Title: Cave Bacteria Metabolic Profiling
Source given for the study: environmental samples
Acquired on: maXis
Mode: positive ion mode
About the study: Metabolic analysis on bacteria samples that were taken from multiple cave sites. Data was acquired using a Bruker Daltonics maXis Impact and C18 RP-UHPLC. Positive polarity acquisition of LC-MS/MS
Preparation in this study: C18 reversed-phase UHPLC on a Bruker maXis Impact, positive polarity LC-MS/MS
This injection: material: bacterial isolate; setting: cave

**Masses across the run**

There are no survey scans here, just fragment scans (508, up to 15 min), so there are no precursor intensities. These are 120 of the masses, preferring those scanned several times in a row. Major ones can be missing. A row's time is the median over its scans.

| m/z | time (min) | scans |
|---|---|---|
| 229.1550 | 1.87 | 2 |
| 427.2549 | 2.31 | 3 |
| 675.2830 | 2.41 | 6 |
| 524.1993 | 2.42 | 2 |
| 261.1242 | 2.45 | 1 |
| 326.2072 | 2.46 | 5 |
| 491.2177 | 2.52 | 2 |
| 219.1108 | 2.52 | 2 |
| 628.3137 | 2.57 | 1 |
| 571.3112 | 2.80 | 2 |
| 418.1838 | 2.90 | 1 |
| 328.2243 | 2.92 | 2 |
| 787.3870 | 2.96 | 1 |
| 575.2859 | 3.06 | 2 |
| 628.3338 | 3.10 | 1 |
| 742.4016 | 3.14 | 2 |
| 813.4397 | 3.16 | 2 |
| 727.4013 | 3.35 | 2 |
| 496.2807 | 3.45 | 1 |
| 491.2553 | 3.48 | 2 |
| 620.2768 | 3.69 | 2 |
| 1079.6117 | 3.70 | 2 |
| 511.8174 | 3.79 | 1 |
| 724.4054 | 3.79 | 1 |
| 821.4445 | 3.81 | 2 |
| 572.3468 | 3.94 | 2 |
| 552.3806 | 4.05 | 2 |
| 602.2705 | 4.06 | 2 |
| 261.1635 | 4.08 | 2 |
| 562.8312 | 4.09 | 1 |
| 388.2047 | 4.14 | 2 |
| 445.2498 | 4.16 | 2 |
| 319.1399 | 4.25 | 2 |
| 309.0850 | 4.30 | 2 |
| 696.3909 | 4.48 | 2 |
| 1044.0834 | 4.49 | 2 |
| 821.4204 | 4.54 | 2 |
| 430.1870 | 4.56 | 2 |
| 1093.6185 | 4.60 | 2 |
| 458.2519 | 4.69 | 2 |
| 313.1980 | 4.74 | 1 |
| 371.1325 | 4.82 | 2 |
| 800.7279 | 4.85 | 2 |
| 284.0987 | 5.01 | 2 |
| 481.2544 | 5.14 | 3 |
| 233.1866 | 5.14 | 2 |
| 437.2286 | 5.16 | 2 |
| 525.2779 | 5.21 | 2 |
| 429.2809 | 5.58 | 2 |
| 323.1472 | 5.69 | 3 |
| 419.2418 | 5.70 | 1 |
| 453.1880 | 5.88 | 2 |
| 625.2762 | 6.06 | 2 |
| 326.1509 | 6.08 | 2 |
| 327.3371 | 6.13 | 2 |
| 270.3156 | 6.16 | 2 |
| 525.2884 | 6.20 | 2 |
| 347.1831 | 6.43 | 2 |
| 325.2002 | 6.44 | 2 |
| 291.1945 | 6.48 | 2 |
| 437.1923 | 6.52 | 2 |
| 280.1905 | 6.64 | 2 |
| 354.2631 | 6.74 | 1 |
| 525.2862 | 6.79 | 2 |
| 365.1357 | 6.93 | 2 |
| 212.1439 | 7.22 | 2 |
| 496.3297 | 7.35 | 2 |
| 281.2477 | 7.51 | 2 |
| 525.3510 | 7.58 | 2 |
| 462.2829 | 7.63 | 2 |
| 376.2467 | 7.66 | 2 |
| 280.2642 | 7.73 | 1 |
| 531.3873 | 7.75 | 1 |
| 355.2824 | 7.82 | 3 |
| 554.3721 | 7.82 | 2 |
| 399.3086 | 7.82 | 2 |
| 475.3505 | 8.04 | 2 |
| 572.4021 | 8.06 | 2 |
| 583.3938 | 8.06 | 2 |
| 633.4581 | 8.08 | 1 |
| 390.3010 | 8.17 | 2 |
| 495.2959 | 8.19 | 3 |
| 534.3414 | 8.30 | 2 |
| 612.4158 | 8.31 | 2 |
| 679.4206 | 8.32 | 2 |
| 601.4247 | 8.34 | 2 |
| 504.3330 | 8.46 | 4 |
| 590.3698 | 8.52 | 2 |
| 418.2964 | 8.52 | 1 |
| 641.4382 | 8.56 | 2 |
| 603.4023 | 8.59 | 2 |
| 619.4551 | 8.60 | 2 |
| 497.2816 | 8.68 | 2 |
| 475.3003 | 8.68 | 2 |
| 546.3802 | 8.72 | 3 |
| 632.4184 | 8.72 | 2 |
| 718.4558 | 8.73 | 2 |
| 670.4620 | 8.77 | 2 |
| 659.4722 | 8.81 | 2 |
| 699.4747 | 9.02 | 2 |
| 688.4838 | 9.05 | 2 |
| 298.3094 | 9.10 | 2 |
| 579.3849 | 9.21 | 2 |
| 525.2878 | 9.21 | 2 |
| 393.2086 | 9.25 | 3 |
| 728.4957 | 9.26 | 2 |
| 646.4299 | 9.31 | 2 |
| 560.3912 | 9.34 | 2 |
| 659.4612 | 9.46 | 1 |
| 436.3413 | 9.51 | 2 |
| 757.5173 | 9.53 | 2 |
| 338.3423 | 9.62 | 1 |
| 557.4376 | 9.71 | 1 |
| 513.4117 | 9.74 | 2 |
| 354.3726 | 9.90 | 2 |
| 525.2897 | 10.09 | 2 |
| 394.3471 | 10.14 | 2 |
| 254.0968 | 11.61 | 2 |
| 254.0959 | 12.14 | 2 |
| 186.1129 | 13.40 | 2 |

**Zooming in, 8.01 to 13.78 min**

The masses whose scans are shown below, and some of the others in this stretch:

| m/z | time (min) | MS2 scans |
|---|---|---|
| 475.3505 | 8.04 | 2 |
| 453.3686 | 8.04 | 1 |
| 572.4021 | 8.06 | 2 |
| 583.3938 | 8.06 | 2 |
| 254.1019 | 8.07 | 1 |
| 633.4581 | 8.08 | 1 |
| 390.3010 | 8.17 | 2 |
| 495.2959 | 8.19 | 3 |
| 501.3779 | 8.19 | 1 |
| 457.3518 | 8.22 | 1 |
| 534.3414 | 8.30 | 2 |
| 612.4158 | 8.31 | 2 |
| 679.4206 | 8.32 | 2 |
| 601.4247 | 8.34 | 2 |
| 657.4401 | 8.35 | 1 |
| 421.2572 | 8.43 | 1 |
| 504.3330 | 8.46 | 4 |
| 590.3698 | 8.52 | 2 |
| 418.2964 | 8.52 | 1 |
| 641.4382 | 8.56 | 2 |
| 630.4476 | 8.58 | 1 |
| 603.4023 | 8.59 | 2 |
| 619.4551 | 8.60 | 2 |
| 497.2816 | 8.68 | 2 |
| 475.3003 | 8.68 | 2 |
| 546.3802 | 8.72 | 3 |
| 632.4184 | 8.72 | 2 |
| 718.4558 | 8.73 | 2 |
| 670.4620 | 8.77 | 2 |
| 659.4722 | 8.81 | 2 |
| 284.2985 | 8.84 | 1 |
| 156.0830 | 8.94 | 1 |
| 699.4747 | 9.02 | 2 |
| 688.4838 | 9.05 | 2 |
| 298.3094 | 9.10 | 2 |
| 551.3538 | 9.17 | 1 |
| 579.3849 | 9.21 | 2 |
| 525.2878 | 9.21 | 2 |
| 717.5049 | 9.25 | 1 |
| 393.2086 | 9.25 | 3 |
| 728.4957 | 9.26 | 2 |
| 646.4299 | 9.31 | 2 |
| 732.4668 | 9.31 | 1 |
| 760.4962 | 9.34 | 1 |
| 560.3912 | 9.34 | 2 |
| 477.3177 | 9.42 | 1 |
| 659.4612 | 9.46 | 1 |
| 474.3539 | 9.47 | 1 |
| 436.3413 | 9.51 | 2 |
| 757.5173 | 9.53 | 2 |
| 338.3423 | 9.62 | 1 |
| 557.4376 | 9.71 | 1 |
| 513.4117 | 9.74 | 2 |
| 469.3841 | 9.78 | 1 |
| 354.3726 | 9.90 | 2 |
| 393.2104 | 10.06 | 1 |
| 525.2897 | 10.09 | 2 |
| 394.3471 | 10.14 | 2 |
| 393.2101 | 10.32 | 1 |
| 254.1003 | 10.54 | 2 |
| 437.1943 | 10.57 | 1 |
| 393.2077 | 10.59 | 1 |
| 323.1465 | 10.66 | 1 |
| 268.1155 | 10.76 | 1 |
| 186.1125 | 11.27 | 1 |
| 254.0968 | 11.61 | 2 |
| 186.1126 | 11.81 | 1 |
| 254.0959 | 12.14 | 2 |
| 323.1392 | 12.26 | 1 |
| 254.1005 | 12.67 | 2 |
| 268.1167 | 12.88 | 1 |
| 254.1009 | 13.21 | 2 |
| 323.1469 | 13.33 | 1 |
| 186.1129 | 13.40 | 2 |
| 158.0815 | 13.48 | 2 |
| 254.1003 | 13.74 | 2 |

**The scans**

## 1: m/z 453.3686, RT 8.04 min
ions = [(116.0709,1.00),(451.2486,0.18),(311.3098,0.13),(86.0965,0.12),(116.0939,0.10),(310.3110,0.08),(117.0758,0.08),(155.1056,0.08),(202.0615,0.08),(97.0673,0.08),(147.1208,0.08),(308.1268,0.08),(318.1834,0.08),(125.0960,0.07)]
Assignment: Tentative composition C26H49N2O4+. Confidence 0.58.
Peak assignments:
m/z 86.0965 C5H12N+
m/z 116.0709 C5H10NO2+
m/z 125.0960 C8H13O+
m/z 155.1056 C9H15O2+
m/z 310.3110 C20H40NO+ (C6H9NO3 lost)

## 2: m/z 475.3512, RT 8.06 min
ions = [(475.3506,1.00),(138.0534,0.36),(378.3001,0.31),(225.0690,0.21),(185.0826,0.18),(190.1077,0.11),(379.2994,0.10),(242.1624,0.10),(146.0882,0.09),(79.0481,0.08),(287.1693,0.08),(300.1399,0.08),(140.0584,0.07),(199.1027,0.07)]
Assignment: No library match. Candidate ion formulas, none certain: C28H47N2O4+, score 0.10.

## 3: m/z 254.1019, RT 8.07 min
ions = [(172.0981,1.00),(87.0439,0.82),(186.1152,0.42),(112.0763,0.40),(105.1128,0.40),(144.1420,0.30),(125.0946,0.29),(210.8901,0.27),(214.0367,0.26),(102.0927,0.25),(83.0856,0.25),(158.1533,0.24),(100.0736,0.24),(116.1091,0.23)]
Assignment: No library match. Formula: undetermined. Low-mass fragments fit 105.1128 C3H13N4+, 87.0439 C4H7O2+, 83.0856 C6H11+.

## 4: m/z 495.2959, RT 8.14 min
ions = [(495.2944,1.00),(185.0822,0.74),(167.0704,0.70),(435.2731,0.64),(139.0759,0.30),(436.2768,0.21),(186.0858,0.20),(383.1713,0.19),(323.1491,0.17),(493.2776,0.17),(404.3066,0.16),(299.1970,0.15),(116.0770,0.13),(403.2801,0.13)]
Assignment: Tentative composition C28H39N4O4+. This spectrum alone may not be enough to confirm it. Confidence 0.62.
Peak assignments:
m/z 139.0759 C8H11O2+
m/z 167.0704 C9H11O3+
m/z 299.1970 C15H27N2O4+ (C13H12N2 lost)
m/z 323.1491 C18H19N4O2+ (C10H20O2 lost)
m/z 383.1713 C20H23N4O4+ (C8H16 lost)
m/z 404.3066 C27H38N3+ (CHNO4 lost)
m/z 435.2731 C26H35N4O2+ (C2H4O2 lost)
m/z 495.2944 C28H39N4O4+ precursor

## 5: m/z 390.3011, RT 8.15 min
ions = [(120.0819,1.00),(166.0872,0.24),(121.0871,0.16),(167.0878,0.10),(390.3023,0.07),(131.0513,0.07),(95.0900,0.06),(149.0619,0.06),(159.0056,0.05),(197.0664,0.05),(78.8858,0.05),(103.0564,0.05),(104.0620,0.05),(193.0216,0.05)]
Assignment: Likely Phe-C15:0, CCCCCCCCCCCCCCC(=O)NC(Cc1ccccc1)C(=O)O or a close isomer (C24H39NO3, [M+H]+). Confidence 0.75.
Structure candidates for C24H39NO3 [M+H]+, most likely first:
Phe-C15:0, CCCCCCCCCCCCCCC(=O)NC(Cc1ccccc1)C(=O)O, p=0.21
other, p=0.79
Peak assignments:
m/z 120.0819 C8H10N+
m/z 166.0872 C9H12NO2+
m/z 390.3023 C24H40NO3+ precursor

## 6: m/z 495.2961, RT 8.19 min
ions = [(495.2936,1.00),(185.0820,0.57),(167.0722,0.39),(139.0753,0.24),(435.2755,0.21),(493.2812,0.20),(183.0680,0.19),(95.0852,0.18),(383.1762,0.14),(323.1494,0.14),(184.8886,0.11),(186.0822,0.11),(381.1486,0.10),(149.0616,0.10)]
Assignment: Tentative composition C27H43O8+. Confidence 0.58.
Peak assignments:
m/z 95.0852 C7H11+
m/z 139.0753 C8H11O2+
m/z 149.0616 C9H9O2+
m/z 167.0722 C9H11O3+
m/z 185.0820 C9H13O4+
m/z 323.1494 C17H23O6+ (C10H20O2 lost)
m/z 435.2755 C25H39O6+ (C2H4O2 lost)
m/z 495.2936 C27H43O8+ precursor

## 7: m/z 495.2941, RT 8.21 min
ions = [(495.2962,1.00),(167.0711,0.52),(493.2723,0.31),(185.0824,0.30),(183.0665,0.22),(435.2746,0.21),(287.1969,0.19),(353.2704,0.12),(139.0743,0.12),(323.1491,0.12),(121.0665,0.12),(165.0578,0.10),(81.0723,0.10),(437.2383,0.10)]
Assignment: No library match. Formula: undetermined. Precursor loses C2H4O2 to 435.2746.

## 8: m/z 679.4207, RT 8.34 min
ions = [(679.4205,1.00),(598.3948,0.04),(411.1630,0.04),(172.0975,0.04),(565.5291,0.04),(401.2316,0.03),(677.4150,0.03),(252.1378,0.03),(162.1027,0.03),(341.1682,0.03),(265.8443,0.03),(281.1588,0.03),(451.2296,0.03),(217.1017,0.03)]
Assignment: [M+Na]+ of C39H60O8; best candidate, uncertain: CC(C)(C)c1cc(CCC(=O)OCC(CO)(CO)COC(=O)CCc2cc(C(C)(C)C)c(O)c(C(C)(C)C)c2)cc(C(C)(C)C)c1O. Another ion of the same compound would help confirm this. Confidence 0.59.
Peak assignments:
m/z 217.1017 C17H13+
m/z 281.1588 C12H25O7+

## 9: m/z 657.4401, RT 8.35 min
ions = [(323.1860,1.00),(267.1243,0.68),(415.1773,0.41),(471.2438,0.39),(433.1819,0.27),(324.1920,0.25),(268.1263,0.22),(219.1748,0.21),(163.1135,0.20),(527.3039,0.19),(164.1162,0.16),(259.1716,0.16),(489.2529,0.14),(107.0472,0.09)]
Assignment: Comes out with scan 8, and the two masses fit one molecule, C39H60O8, as [M+Na]+ there and [M+H]+ here. [M+H]+ of C39H60O8; best candidate, uncertain: CC(C)(C)c1cc(CCC(=O)OCC(CO)(CO)COC(=O)CCc2cc(C(C)(C)C)c(O)c(C(C)(C)C)c2)cc(C(C)(C)C)c1O. Confidence 0.61.
Structure candidates for C39H60O8 [M+H]+, most likely first:
CC(C)(C)c1cc(CCC(=O)OCC(CO)(CO)COC(=O)CCc2cc(C(C)(C)C)c(O)c(C(C)(C)C)c2)cc(C(C)(C)C)c1O, p=0.61
CC(C)(C)c1cc(CCC(=O)OCC(C)(COC(=O)CCc2cc(C(C)(C)C)c(O)c(C(C)(C)C)c2)C(O)O)cc(C(C)(C)C)c1O, p=0.07
other, p=0.32
Peak assignments:
m/z 163.1135 C11H15O+
m/z 219.1748 C15H23O+
m/z 259.1716 C17H23O2+
m/z 267.1243 C14H19O5+
m/z 323.1860 C18H27O5+
m/z 415.1773 C23H27O7+
m/z 433.1819 C23H29O8+
m/z 489.2529 C27H37O8+ (C12H24 lost)
m/z 527.3039 C31H43O7+ (C8H18O lost)

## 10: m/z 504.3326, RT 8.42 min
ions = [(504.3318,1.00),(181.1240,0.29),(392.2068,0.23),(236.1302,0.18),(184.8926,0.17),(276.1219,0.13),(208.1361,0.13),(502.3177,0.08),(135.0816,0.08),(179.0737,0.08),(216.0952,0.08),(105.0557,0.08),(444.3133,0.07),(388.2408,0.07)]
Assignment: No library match. Candidate ion formulas, none certain: C26H50NO6S+, score 0.25. Precursor loses C2H4O2 to 444.3133.

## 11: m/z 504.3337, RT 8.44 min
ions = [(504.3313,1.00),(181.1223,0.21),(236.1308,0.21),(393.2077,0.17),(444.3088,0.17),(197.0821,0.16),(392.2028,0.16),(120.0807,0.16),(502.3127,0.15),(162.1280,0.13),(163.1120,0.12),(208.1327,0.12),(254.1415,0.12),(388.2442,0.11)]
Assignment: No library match. Candidate ion formulas, none certain: C29H46NO6+, score 0.45.

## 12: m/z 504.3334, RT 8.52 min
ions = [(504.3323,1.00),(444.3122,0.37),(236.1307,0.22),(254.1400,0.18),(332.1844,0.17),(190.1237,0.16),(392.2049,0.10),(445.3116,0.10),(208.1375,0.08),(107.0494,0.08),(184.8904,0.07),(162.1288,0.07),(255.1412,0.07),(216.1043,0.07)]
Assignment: Tentative composition C27H47NNaO6+. Confidence 0.61.
Peak assignments:
m/z 107.0494 C7H7O+
m/z 162.1288 C11H16N+
m/z 190.1237 C12H16NO+
m/z 216.1043 C13H14NO2+
m/z 236.1307 C13H18NO3+
m/z 254.1400 C13H20NO4+
m/z 332.1844 C17H27NNaO4+ (C10H20O2 lost)
m/z 392.2049 C19H31NNaO6+ (C8H16 lost)
m/z 504.3323 C27H47NNaO6+ precursor

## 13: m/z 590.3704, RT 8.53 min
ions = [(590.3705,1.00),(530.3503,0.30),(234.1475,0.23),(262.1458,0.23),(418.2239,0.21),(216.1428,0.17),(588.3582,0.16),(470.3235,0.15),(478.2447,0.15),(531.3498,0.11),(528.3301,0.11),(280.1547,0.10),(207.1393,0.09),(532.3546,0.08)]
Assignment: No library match. Formula: undetermined. Precursor loses C2H4O2 to 530.3503.

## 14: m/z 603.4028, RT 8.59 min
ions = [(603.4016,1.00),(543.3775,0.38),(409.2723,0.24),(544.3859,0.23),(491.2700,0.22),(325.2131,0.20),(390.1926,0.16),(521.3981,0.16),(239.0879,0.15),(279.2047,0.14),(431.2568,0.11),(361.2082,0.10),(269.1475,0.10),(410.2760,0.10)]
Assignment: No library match. Formula: undetermined. Precursor loses C2H4O2 to 543.3775.

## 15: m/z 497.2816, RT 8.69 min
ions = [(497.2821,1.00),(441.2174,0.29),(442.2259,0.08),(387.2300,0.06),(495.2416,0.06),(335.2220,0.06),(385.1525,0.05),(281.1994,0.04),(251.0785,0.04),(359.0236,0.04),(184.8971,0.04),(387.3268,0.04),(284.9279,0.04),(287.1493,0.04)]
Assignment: Ion C28H43NaO4P+, likely [M+Na]+ of C28H43O4P; structure open. Another ion of the same compound would help confirm this. Confidence 0.78.
Peak assignments:
m/z 251.0785 C11H17NaO3P+
m/z 385.1525 C20H27NaO4P+ (C8H16 lost)
m/z 441.2174 C24H35NaO4P+ (C4H8 lost)
m/z 497.2821 C28H43NaO4P+ precursor

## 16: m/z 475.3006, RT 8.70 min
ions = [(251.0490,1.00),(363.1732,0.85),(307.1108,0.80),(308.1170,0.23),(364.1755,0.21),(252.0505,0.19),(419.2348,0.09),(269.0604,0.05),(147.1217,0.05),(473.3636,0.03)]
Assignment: Elutes with scan 15, and the two masses fit one molecule, C28H43O4P, as [M+Na]+ there and [M+H]+ here. The ion is then C28H44O4P+.
Peak assignments:
m/z 307.1108 C16H20O4P+ (C12H24 lost)
m/z 363.1732 C20H28O4P+ (C8H16 lost)
m/z 419.2348 C24H36O4P+ (C4H8 lost)

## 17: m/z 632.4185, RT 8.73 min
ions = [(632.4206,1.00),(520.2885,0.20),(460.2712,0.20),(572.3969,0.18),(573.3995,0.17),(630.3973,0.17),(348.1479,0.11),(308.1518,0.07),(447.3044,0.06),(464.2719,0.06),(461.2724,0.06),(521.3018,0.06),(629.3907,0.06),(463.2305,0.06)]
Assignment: Tentative composition C34H59NNaO8+. A better scan would help confirm this. Confidence 0.71.
Peak assignments:
m/z 308.1518 C16H22NO5+
m/z 447.3044 C25H44NaO5+ (C9H15NO3 lost)
m/z 460.2712 C24H39NNaO6+ (C10H20O2 lost)
m/z 463.2305 C23H36NaO8+ (C11H23N lost)
m/z 520.2885 C26H43NNaO8+ (C8H16 lost)
m/z 632.4206 C34H59NNaO8+ precursor

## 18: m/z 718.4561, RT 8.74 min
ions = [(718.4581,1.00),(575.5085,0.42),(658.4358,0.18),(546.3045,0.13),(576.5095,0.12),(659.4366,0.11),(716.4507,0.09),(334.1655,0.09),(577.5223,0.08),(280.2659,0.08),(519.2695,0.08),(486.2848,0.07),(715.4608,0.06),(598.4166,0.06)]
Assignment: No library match. Formula: undetermined. Precursor loses C2H4O2 to 658.4358.

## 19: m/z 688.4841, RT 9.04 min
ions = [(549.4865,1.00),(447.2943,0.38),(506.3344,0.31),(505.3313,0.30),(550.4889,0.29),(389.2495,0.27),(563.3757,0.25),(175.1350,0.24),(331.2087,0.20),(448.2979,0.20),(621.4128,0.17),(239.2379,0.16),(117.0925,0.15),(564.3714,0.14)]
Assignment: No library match. Formula: undetermined.

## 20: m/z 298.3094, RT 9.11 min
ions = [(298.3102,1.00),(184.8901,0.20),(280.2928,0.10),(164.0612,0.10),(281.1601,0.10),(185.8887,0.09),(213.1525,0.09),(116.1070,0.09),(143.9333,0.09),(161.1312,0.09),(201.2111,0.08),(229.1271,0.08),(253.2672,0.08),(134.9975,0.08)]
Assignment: Tentative composition C19H40NO+. A better scan would help confirm this.

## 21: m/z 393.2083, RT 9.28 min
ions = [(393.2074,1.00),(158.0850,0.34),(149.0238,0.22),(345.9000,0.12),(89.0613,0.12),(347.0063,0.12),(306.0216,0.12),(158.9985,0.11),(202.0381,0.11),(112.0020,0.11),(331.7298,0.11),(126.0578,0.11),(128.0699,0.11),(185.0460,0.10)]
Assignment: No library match. Formula: undetermined. Low-mass fragments fit 112.0020 C4H2NO3+, 89.0613 C4H9O2+. Possible markers: 89.0613 (polyethylene glycol unit).

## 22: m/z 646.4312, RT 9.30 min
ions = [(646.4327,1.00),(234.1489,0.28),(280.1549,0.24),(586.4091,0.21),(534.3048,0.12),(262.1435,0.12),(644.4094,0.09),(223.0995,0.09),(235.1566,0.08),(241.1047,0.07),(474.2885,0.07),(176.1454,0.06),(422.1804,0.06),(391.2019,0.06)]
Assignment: Tentative composition C35H61NNaO8+. A better scan would help confirm this. Confidence 0.74.
Peak assignments:
m/z 176.1454 C12H18N+
m/z 422.1804 C19H29NNaO8+
m/z 474.2885 C25H41NNaO6+ (C10H20O2 lost)
m/z 534.3048 C27H45NNaO8+ (C8H16 lost)
m/z 586.4091 C33H57NNaO6+ (C2H4O2 lost)
m/z 646.4327 C35H61NNaO8+ precursor

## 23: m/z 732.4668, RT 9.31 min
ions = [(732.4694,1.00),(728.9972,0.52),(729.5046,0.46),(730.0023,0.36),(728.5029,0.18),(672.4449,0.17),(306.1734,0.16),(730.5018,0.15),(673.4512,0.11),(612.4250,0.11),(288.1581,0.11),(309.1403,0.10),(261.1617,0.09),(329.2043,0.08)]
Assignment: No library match. Formula: undetermined. Precursor loses C2H4O2 to 672.4449.

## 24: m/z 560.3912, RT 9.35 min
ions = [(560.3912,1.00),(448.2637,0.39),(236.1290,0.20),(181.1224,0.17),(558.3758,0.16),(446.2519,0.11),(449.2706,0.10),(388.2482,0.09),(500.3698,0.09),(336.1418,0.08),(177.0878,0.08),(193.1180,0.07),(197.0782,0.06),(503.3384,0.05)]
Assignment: Tentative composition C31H55NNaO6+. A better scan would help confirm this. Confidence 0.69.
Peak assignments:
m/z 177.0878 C9H14NaO2+
m/z 181.1224 C11H17O2+
m/z 193.1180 C10H18NaO2+
m/z 197.0782 C8H14NaO4+
m/z 236.1290 C13H18NO3+
m/z 336.1418 C15H23NNaO6+
m/z 388.2482 C21H35NNaO4+ (C10H20O2 lost)
m/z 446.2519 C23H37NNaO6+ (C8H18 lost)
m/z 448.2637 C23H39NNaO6+ (C8H16 lost)
m/z 500.3698 C29H51NNaO4+ (C2H4O2 lost)
m/z 503.3384 C28H48NaO6+ (C3H7N lost)
m/z 560.3912 C31H55NNaO6+ precursor

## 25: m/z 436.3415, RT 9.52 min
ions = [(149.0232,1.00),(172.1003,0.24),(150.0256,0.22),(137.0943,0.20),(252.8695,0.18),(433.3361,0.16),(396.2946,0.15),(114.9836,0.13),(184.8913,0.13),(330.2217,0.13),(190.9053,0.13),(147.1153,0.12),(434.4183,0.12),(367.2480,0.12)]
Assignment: Tentative composition C26H46NO4+. Much of the strong signal is not assigned to this ion.

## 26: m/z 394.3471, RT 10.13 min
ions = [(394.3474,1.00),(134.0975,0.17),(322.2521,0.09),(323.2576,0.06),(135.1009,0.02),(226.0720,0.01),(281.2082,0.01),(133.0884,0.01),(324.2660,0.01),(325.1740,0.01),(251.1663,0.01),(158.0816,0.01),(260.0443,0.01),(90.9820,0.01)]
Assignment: [M+H]+ of C28H43N; best candidate, uncertain: DODPA, CC(C)(C)CC(C)(C)c1ccc(Nc2ccc(C(C)(C)CC(C)(C)C)cc2)cc1. Confidence 0.68.
Structure candidates for C28H43N [M+H]+, most likely first:
DODPA, CC(C)(C)CC(C)(C)c1ccc(Nc2ccc(C(C)(C)CC(C)(C)C)cc2)cc1, p=0.68
CCCCCC(C)(C)c1ccc(Nc2ccc(C(C)(C)CCCCC)cc2)cc1, p=0.12
CCC(C)(C)C(C)(C)c1ccc(Nc2ccc(C(C)(C)C(C)(C)CC)cc2)cc1, p=0.04
other, p=0.16
Peak assignments:
m/z 134.0975 C9H12N+
m/z 322.2521 C23H32N+ (C5H12 lost)
m/z 324.2660 C23H34N+ (C5H10 lost)
m/z 394.3474 C28H44N+ precursor

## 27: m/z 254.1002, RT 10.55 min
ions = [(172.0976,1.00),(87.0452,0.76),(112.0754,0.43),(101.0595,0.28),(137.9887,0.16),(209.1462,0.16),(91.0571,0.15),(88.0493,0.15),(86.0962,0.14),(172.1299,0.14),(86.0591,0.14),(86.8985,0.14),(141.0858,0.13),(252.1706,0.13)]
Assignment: [M+Na]+ of C10H17NO5; best candidate, uncertain: 2-[acetyl(2-acetyloxyethyl)amino]ethyl acetate, CC(=O)OCCN(CCOC(C)=O)C(C)=O. A better scan would help confirm this. Confidence 0.58.
Structure candidates for C10H17NO5 [M+Na]+, most likely first:
2-[acetyl(2-acetyloxyethyl)amino]ethyl acetate, CC(=O)OCCN(CCOC(C)=O)C(C)=O, p=0.58
other, p=0.42
Peak assignments:
m/z 86.0591 C4H8NO+ (C6H9NaO4 lost)
m/z 86.0962 C5H12N+ (C5H5NaO5 lost)
m/z 87.0452 C4H7O2+ (C6H10NNaO3 lost)
m/z 101.0595 C5H9O2+ (C5H8NNaO3 lost)
m/z 112.0754 C6H10NO+ (C4H7NaO4 lost)
m/z 172.0976 C8H14NO3+ (C2H3NaO2 lost)

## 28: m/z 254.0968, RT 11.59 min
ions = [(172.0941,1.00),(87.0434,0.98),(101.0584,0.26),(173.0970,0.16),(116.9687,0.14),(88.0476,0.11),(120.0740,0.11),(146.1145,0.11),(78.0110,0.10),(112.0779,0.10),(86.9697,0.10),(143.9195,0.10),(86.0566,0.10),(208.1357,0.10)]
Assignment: Tentative composition C10H17NNaO5+. A better scan would help confirm this. Confidence 0.59.
Structure candidates for C10H17NO5 [M+Na]+, most likely first:
2-[acetyl(2-acetyloxyethyl)amino]ethyl acetate, CC(=O)OCCN(CCOC(C)=O)C(C)=O, p=0.34
other, p=0.66
Peak assignments:
m/z 87.0434 C4H7O2+ (C6H10NNaO3 lost)
m/z 101.0584 C5H9O2+ (C5H8NNaO3 lost)
m/z 172.0941 C6H15NNaO3+ (C4H2O2 lost)

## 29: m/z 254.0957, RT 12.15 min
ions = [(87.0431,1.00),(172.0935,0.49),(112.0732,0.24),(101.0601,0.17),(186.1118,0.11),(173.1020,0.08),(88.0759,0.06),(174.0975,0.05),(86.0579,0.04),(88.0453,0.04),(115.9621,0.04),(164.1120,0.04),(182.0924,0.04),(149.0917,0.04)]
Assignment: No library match. Candidate ion formulas, none certain: C11H16N3O2S+, score 0.19. Low-mass fragments fit 88.0759 C4H10NO+, 87.0431 C4H7O2+.

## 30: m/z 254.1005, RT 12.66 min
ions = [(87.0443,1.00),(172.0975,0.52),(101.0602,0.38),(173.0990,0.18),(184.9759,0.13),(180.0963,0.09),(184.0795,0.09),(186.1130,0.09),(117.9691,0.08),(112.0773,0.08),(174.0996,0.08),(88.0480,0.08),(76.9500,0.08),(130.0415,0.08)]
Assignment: Ion C10H17NNaO5+, likely [M+Na]+ of C10H17NO5; structure open. A better scan would help confirm this. Confidence 0.73.
Structure candidates for C10H17NO5 [M+Na]+, most likely first:
2-[acetyl(2-acetyloxyethyl)amino]ethyl acetate, CC(=O)OCCN(CCOC(C)=O)C(C)=O, p=0.37
other, p=0.63
Peak assignments:
m/z 87.0443 C4H7O2+ (C6H10NNaO3 lost)
m/z 101.0602 C5H9O2+ (C5H8NNaO3 lost)
m/z 112.0773 C6H10NO+ (C4H7NaO4 lost)
m/z 172.0975 C8H14NO3+ (C2H3NaO2 lost)
m/z 186.1130 C9H16NO3+ (CHNaO2 lost)

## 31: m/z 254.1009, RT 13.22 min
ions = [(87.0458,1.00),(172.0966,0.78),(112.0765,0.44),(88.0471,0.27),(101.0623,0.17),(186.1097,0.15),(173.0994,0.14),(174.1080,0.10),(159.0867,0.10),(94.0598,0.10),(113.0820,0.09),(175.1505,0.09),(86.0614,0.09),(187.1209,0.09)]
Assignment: Ion C10H17NNaO5+, likely [M+Na]+ of C10H17NO5; structure open. A better scan would help confirm this. Confidence 0.71.
Structure candidates for C10H17NO5 [M+Na]+, most likely first:
2-[acetyl(2-acetyloxyethyl)amino]ethyl acetate, CC(=O)OCCN(CCOC(C)=O)C(C)=O, p=0.32
other, p=0.68
Peak assignments:
m/z 86.0614 C4H8NO+ (C6H9NaO4 lost)
m/z 87.0458 C4H7O2+ (C6H10NNaO3 lost)
m/z 112.0765 C6H10NO+ (C4H7NaO4 lost)

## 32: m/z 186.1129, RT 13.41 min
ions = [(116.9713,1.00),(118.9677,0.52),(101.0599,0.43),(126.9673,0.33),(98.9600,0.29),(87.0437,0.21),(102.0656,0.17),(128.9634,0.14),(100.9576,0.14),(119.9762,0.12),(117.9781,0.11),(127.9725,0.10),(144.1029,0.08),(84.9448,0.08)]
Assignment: Tentative composition C9H16NO3+. This spectrum alone may not be enough to confirm it. Much of the strong signal is not assigned to this ion.

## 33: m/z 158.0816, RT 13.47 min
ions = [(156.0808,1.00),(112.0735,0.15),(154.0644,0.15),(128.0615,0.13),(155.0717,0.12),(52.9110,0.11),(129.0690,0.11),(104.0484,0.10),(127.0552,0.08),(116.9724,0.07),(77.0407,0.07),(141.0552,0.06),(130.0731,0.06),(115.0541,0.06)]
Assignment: Tentative composition C7H12NO3+. A better scan would help confirm this. Much of the strong signal is not assigned to this ion.

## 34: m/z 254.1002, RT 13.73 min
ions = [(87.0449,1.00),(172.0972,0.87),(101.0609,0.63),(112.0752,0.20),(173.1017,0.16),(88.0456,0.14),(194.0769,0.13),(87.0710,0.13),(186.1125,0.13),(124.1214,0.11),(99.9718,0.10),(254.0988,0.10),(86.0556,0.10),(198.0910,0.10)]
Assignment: Ion C10H17NNaO5+, likely [M+Na]+ of C10H17NO5; structure open. Confidence 0.75. Likely class: Carboxylic acids and derivatives. A better scan would help confirm this.
Structure candidates for C10H17NO5 [M+Na]+, most likely first:
2-[acetyl(2-acetyloxyethyl)amino]ethyl acetate, CC(=O)OCCN(CCOC(C)=O)C(C)=O, p=0.37
other, p=0.63
Peak assignments:
m/z 87.0449 C4H7O2+ (C6H10NNaO3 lost)
m/z 101.0609 C5H9O2+ (C5H8NNaO3 lost)
m/z 172.0972 C8H14NO3+ (C2H3NaO2 lost)
m/z 186.1125 C9H16NO3+ (CHNaO2 lost)
m/z 194.0769 C8H13NNaO3+ (C2H4O2 lost)
m/z 254.0988 C10H17NNaO5+ precursor

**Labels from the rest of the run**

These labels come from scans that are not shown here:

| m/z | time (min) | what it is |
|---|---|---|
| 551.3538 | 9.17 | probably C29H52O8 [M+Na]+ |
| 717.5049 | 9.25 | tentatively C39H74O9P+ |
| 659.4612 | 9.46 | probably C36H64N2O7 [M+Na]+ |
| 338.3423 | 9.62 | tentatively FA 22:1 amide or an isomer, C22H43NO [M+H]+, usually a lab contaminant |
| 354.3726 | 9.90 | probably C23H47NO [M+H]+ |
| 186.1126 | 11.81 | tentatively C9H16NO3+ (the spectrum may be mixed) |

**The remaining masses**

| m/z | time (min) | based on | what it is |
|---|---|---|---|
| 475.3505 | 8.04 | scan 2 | not assigned |
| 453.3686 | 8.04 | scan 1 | tentatively C26H49N2O4+ |
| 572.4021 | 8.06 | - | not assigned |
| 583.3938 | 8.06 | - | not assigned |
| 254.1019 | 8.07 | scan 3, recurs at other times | not assigned (perhaps background, or a peak's tail) |
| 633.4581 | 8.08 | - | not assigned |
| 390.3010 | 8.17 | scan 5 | likely Phe-C15:0 or an isomer, C24H39NO3 [M+H]+ |
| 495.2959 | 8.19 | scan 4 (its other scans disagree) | tentatively C28H39N4O4+ |
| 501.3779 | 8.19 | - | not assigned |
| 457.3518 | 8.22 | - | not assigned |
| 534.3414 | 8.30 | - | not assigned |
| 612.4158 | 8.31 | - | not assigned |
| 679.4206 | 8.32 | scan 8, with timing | probably [M+Na]+ of the molecule that gives 657.4401 (C39H60O8), usually a lab contaminant |
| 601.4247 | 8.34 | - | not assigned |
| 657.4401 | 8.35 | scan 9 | tentatively CC(C)(C)c1cc(CCC(=O)OCC(CO)(CO)COC(=O)CCc2cc(C(C)(C)C)c(O)c(C(C)(C)C)c2)cc(C(C)(C)C)c1O, C39H60O8 [M+H]+, usually a lab contaminant |
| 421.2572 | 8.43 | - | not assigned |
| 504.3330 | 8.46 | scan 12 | tentatively C27H47NNaO6+ |
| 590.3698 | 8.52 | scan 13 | not assigned |
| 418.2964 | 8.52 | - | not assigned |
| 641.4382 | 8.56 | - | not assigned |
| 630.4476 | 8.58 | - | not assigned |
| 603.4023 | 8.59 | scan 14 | not assigned |
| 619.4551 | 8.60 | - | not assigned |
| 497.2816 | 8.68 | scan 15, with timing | probably [M+Na]+ of the molecule that gives 475.3003 (C28H43O4P) |
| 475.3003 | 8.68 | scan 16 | probably C28H43O4P [M+H]+ |
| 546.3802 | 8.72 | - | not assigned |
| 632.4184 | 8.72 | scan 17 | tentatively C34H59NNaO8+ |
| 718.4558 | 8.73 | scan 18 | not assigned |
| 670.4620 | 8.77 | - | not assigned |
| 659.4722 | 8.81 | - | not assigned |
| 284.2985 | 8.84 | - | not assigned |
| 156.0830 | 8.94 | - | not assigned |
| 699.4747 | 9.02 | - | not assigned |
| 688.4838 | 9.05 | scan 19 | not assigned |
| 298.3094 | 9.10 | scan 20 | tentatively C19H40NO+ |
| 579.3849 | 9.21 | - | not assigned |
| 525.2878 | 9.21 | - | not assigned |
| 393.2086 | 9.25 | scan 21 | not assigned |
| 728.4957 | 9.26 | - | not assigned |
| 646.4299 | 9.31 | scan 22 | tentatively C35H61NNaO8+ |
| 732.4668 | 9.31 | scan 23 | not assigned |
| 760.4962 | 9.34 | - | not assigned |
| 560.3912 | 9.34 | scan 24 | tentatively C31H55NNaO6+ |
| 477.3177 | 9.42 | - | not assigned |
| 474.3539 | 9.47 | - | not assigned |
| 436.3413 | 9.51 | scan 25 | tentatively C26H46NO4+ (the spectrum may be mixed) |
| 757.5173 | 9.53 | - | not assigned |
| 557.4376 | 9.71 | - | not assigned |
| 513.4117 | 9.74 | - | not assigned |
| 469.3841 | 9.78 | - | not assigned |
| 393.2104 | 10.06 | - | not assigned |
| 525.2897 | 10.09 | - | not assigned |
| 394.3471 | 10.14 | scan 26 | tentatively DODPA, C28H43N [M+H]+, usually a lab contaminant |
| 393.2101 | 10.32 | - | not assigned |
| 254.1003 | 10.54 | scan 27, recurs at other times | tentatively 2-[acetyl(2-acetyloxyethyl)amino]ethyl acetate, C10H17NO5 [M+Na]+, usually a lab contaminant (perhaps background, or a peak's tail) |
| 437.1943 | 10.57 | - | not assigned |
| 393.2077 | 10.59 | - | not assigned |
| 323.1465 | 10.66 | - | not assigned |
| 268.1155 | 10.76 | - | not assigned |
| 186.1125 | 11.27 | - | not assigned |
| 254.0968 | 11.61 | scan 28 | tentatively C10H17NNaO5+ |
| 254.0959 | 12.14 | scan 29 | not assigned |
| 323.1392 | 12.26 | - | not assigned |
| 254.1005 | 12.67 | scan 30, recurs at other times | probably C10H17NO5 [M+Na]+ (perhaps background, or a peak's tail) |
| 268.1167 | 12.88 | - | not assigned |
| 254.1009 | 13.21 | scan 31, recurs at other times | probably C10H17NO5 [M+Na]+ (perhaps background, or a peak's tail) |
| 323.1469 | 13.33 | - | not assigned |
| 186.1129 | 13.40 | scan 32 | tentatively C9H16NO3+ (the spectrum may be mixed) |
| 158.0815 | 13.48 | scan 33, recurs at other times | tentatively C7H12NO3+ (the spectrum may be mixed) (perhaps background, or a peak's tail) |
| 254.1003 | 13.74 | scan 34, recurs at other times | probably C10H17NO5 [M+Na]+ (perhaps background, or a peak's tail) |

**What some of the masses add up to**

- At 8.35 min, 2 masses probably come from one molecule, tentatively CC(C)(C)c1cc(CCC(=O)OCC(CO)(CO)COC(=O)CCc2cc(C(C)(C)C)c(O)c(C(C)(C)C)c2)cc(C(C)(C)C)c1O (C39H60O8), usually a lab contaminant: 657.4401 [M+H]+ and 679.4206 [M+Na]+.
- At 8.68 min, 2 masses probably come from one molecule, C28H43O4P: 475.3003 [M+H]+ and 497.2816 [M+Na]+.